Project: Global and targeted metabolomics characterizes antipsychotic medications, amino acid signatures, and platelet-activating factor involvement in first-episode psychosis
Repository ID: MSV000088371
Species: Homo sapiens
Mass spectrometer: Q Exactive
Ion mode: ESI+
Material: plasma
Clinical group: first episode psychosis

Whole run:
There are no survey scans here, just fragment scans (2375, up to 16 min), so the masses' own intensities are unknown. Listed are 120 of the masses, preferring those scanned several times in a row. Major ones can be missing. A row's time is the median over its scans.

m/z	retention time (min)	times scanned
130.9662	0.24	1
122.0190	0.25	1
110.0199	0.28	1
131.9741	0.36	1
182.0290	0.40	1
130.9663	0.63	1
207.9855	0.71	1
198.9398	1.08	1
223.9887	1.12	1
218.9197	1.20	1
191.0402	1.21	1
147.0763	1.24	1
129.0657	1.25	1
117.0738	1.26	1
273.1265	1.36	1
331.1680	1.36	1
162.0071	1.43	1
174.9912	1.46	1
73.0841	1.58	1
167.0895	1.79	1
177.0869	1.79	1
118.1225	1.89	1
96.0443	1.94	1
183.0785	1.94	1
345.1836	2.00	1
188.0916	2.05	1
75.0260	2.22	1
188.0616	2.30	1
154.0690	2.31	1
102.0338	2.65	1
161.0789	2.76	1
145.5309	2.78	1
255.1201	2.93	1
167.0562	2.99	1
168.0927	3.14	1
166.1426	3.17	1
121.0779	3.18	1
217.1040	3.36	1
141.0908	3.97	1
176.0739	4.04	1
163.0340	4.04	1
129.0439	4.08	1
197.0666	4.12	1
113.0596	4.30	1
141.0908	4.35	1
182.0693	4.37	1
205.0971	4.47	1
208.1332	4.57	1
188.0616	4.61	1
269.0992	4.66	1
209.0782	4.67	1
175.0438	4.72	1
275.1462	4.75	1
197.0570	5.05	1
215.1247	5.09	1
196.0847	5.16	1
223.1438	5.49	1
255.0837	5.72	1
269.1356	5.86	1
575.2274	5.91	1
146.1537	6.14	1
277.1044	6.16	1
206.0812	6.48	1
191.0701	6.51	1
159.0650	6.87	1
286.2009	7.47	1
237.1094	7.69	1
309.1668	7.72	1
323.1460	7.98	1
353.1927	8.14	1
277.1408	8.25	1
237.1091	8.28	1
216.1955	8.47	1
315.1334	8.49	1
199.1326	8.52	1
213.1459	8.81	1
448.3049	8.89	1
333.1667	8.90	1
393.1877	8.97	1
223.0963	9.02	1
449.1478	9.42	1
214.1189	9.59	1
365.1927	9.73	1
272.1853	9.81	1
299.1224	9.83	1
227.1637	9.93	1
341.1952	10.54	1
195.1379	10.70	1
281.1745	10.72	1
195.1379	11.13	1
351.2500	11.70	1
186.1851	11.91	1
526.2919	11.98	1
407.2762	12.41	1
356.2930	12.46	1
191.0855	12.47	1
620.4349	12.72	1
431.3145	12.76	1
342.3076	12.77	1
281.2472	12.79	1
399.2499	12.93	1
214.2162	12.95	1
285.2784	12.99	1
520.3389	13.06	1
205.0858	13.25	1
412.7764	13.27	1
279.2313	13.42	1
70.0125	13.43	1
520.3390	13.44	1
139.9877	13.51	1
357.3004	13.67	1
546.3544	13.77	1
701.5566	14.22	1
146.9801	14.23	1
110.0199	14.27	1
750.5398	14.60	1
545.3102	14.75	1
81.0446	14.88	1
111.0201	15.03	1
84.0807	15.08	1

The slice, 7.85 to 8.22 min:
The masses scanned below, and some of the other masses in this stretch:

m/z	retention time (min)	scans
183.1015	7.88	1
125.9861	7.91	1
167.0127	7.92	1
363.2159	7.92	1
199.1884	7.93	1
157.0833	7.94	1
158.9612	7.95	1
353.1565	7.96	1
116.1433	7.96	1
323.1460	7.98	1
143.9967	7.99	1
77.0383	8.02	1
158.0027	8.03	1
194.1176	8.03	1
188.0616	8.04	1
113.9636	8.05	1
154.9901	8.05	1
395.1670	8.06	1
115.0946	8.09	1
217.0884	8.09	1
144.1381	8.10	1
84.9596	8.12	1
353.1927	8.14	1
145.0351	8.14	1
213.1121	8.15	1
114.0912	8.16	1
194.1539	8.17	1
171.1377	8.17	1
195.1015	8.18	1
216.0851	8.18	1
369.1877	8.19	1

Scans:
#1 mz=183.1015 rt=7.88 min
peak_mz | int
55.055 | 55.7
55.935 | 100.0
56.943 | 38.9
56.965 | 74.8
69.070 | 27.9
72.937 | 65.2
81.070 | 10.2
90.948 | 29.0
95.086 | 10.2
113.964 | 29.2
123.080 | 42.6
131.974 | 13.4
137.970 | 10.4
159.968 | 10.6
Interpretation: Tentative composition C10H15O3+. Some main peaks are unassigned, so the spectrum may be mixed.

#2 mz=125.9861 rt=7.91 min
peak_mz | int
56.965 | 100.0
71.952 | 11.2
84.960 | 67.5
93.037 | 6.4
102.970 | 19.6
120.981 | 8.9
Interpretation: Likely inorganic or metal-containing ion.

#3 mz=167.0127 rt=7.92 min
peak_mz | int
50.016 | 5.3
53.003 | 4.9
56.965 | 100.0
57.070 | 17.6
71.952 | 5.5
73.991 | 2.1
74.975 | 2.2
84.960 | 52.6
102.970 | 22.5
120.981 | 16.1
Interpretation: Likely inorganic or metal-containing ion.

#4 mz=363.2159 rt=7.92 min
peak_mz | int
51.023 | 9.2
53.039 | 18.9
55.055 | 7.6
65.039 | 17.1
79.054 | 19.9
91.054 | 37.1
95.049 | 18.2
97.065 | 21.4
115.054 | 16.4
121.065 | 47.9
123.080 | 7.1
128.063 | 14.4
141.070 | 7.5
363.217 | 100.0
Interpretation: [M+H]+ of C21H30O5; a weak lead is 18-hydroxycorticosterone, CC12CCC(=O)C=C1CCC1C2C(O)CC2(CO)C(C(=O)CO)CCC12 or something close to it.
Peaks: 363.217 C21H31O5+ precursor; 141.070 C11H9+; 128.063 C10H8+•; 123.080 C8H11O+; 121.065 C8H9O+; 115.054 C9H7+; 97.065 C6H9O+; 95.049 C6H7O+; 91.054 C7H7+; 79.054 C6H7+; 65.039 C5H5+; 55.055 C4H7+; 53.039 C4H5+; 51.023 C4H3+

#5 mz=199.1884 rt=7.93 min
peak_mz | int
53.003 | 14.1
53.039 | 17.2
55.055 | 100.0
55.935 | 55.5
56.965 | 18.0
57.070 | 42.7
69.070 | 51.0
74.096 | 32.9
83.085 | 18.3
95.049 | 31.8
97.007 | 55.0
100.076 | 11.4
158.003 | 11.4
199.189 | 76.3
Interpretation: Fragments with one fitting formula: 74.096 C4H12N+.

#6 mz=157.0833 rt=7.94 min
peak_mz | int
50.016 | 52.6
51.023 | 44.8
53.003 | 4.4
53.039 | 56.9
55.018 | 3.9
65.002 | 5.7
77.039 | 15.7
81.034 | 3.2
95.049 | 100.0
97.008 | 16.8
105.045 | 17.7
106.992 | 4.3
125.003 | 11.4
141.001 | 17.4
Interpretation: Tentative composition C6H14NaO3+. This spectrum alone may not be enough to confirm it.

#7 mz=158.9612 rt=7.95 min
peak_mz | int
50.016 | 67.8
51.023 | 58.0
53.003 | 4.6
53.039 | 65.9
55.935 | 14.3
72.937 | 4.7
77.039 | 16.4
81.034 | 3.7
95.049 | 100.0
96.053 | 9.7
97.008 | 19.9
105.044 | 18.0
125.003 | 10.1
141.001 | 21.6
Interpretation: Unassigned.

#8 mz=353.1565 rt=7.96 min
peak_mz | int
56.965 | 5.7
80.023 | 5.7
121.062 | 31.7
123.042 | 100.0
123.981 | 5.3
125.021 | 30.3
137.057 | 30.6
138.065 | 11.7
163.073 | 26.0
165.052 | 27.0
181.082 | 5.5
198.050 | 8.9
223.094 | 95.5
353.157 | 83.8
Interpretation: Tentative composition C16H26NaO7+.
Peaks: 353.157 C16H26NaO7+ precursor; 223.094 C10H16NaO4+; 165.052 C7H10NaO3+; 163.073 C8H12NaO2+; 137.057 C6H10NaO2+; 125.021 C4H6NaO3+; 123.042 C5H8NaO2+; 121.062 C6H10NaO+

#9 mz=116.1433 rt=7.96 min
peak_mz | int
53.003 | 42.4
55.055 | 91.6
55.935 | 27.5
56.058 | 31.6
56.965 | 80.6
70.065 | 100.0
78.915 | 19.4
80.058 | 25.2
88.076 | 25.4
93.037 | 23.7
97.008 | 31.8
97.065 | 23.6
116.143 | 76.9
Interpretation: Not annotated.

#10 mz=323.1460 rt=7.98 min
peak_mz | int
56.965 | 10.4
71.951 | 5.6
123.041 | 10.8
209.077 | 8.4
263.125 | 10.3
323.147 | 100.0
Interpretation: Composition C15H24NaO6+; not identified further.
Peaks: 323.147 C15H24NaO6+ precursor; 263.125 C13H20NaO4+ (C2H4O2 lost); 209.077 C9H14NaO4+; 123.041 C5H8NaO2+

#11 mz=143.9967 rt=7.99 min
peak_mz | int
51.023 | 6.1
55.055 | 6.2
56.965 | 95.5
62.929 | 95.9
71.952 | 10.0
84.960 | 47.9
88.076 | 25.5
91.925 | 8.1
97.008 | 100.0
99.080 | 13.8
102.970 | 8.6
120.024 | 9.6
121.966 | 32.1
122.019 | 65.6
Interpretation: Likely inorganic or metal-containing ion. A better scan would help confirm this.

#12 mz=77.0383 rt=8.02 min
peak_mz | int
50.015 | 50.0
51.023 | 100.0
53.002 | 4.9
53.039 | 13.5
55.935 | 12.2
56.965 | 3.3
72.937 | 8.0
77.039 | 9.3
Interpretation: Tentative composition C6H5+.
Peaks: 77.039 C6H5+ precursor; 51.023 C4H3+ (C2H2 lost); 50.015 C4H2+•

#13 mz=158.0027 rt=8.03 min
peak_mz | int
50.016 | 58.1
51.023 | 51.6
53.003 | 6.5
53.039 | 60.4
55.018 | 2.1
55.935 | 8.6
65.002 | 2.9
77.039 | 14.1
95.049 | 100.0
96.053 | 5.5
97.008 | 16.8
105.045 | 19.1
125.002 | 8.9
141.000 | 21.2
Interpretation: Unknown.

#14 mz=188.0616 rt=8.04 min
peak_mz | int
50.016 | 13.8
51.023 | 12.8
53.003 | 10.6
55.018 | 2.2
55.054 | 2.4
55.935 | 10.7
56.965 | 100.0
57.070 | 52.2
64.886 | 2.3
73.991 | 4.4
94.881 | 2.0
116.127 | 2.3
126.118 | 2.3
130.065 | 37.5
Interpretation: Not annotated.

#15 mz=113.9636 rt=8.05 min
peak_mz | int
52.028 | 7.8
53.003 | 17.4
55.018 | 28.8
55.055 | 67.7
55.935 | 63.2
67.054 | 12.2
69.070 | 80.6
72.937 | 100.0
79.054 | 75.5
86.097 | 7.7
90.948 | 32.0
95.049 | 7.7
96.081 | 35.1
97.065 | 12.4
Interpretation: Probably not a sample metabolite as such: iron adduct ion, FeC2H4NO+.

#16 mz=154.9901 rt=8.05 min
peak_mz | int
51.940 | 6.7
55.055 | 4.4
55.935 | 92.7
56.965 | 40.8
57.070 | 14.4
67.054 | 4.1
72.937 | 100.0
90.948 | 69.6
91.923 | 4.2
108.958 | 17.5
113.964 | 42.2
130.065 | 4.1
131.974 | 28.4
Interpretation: Likely inorganic or metal-containing ion.

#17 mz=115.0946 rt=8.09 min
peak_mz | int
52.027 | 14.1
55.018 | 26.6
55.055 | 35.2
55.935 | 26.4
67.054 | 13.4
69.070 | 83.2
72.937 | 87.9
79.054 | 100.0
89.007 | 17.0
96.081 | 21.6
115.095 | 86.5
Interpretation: Tentatively Caprolactam, OC1=NCCCCC1 (C6H11NO, [M+H]+). The selected precursor is its M+1 isotope peak.

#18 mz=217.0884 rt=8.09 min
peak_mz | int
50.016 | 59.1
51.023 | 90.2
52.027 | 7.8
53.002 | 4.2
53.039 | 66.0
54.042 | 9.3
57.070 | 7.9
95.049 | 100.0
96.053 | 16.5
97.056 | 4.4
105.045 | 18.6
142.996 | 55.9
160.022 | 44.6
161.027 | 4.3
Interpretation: Formula candidates: C10H17O3S+ 0.52. If C10H17O3S+: assigned ions: 95.049 C6H7O+, 57.070 C4H9+, 53.039 C4H5+, 53.002 C3HO+, 51.023 C4H3+.

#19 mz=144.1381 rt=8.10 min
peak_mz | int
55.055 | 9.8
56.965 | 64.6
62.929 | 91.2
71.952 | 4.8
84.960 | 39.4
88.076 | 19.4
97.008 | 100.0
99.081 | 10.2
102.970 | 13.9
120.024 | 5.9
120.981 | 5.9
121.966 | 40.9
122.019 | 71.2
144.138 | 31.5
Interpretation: Ion C8H18NO+, likely [M+H]+ of C8H17NO; structure open. Some main peaks are unassigned, so the spectrum may be mixed.

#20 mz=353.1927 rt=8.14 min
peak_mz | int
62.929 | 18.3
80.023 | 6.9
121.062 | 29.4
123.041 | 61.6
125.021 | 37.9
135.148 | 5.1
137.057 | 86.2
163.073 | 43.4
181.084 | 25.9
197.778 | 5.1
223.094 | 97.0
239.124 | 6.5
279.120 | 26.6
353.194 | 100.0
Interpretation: Ion C17H30NaO6+, likely [M+Na]+ of C17H30O6; structure open.
Peaks: 353.194 C17H30NaO6+ precursor; 279.120 C13H20NaO5+ (C4H10O lost); 223.094 C10H16NaO4+; 181.084 C8H14NaO3+; 163.073 C8H12NaO2+; 137.057 C6H10NaO2+; 125.021 C4H6NaO3+; 123.041 C5H8NaO2+; 121.062 C6H10NaO+

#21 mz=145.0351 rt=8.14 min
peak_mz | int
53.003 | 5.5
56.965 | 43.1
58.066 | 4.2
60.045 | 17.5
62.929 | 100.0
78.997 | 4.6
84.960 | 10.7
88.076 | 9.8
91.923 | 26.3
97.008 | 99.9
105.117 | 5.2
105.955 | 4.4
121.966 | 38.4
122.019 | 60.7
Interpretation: Unknown.

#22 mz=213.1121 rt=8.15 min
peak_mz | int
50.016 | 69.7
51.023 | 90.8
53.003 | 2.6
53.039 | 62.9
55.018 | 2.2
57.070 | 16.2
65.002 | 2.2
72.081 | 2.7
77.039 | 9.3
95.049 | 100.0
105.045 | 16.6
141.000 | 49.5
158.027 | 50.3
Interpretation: Tentative composition C11H17O4+. This ion alone may not settle the call.
Peaks: 95.049 C6H7O+; 77.039 C6H5+; 57.070 C4H9+; 53.039 C4H5+; 51.023 C4H3+; 50.016 C4H2+•

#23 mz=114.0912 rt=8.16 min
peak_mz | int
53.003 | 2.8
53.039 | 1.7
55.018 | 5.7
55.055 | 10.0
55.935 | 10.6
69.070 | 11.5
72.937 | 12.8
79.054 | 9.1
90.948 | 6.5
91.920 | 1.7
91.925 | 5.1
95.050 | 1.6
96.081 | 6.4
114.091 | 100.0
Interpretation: Composition C6H12NO+; not identified further.
Peaks: 114.091 C6H12NO+ precursor; 96.081 C6H10N+ (H2O lost); 79.054 C6H7+ (H2O + NH3 lost); 69.070 C5H9+ (CH3NO lost); 55.055 C4H7+ (C2H5NO lost); 55.018 C3H3O+ (C3H9N lost); 53.039 C4H5+ (C2H7NO lost); 53.003 C3HO+

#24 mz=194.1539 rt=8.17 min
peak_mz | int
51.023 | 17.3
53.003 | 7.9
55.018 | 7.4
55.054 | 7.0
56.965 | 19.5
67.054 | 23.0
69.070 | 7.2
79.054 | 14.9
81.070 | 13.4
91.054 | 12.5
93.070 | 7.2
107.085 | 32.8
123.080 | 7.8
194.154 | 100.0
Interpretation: Tentative composition C12H20NO+.
Peaks: 194.154 C12H20NO+ precursor; 123.080 C8H11O+ (C4H9N lost); 107.085 C8H11+ (C4H9NO lost); 93.070 C7H9+; 91.054 C7H7+; 81.070 C6H9+; 79.054 C6H7+; 69.070 C5H9+; 67.054 C5H7+; 55.054 C4H7+; 55.018 C3H3O+; 53.003 C3HO+; 51.023 C4H3+

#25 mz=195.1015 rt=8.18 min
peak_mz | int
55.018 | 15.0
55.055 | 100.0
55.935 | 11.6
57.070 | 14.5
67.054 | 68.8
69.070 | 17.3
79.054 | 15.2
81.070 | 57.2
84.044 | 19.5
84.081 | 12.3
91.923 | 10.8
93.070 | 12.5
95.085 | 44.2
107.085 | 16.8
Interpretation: Fragments with one fitting formula: 107.085 C8H11+, 95.085 C7H11+, 93.070 C7H9+, 84.081 C5H10N+, 81.070 C6H9+, 79.054 C6H7+, 69.070 C5H9+, 67.054 C5H7+, 57.070 C4H9+, 55.055 C4H7+, 55.018 C3H3O+.

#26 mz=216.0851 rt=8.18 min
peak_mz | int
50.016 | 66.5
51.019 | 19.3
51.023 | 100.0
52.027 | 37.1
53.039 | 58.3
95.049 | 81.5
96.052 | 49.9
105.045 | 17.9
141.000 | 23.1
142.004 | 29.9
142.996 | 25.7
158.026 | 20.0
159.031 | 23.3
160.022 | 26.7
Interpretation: Losses from the precursor: C4H8 to 160.022. Fragments with one fitting formula: 105.045 C6H5N2+, 95.049 C6H7O+, 53.039 C4H5+, 51.023 C4H3+.

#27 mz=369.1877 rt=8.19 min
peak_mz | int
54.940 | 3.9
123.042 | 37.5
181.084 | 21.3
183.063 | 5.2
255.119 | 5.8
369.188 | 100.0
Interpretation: Ion C17H30NaO7+, likely [M+Na]+ of C17H30O7; structure open. A better scan would help confirm this.
Peaks: 369.188 C17H30NaO7+ precursor; 255.119 C11H20NaO5+; 183.063 C7H12NaO4+; 181.084 C8H14NaO3+; 123.042 C5H8NaO2+

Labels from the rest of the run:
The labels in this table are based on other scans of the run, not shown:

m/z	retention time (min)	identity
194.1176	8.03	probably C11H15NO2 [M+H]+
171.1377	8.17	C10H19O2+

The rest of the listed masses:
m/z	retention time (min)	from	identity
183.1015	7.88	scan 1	tentatively C10H15O3+ (the spectrum may be mixed)
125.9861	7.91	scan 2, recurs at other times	probably an inorganic or metal-containing ion (perhaps background, or a peak's tail)
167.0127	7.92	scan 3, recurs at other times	probably an inorganic or metal-containing ion (perhaps background, or a peak's tail)
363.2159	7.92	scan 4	tentatively 18-hydroxycorticosterone or an isomer, C21H30O5 [M+H]+
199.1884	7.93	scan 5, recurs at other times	unknown (perhaps background, or a peak's tail)
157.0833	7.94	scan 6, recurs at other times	tentatively C6H14NaO3+ (perhaps background, or a peak's tail)
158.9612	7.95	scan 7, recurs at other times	unknown (perhaps background, or a peak's tail)
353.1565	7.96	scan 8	tentatively C16H26NaO7+
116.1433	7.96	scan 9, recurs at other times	unknown (perhaps background, or a peak's tail)
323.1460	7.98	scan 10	C15H24NaO6+
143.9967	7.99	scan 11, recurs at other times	probably an inorganic or metal-containing ion (perhaps background, or a peak's tail)
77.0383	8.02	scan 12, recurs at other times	tentatively C6H5+ (perhaps background, or a peak's tail)
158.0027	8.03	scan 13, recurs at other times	unknown (perhaps background, or a peak's tail)
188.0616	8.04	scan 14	unknown
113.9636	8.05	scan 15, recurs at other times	probably an iron adduct ion (perhaps background, or a peak's tail)
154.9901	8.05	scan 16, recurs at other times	probably an inorganic or metal-containing ion (perhaps background, or a peak's tail)
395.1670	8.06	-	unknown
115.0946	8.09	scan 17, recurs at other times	perhaps an isotope peak of C6H12NO+ (perhaps background, or a peak's tail)
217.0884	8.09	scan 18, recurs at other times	unknown (perhaps background, or a peak's tail)
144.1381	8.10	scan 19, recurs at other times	probably C8H17NO [M+H]+ (the spectrum may be mixed) (perhaps background, or a peak's tail)
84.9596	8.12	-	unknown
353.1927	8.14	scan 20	probably C17H30O6 [M+Na]+
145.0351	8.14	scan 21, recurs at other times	unknown (perhaps background, or a peak's tail)
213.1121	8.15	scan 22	tentatively C11H17O4+
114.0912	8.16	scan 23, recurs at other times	C6H12NO+ (perhaps background, or a peak's tail)
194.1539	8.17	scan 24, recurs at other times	tentatively C12H20NO+ (perhaps background, or a peak's tail)
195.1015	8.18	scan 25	unknown
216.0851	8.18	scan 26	unknown
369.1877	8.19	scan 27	probably C17H30O7 [M+Na]+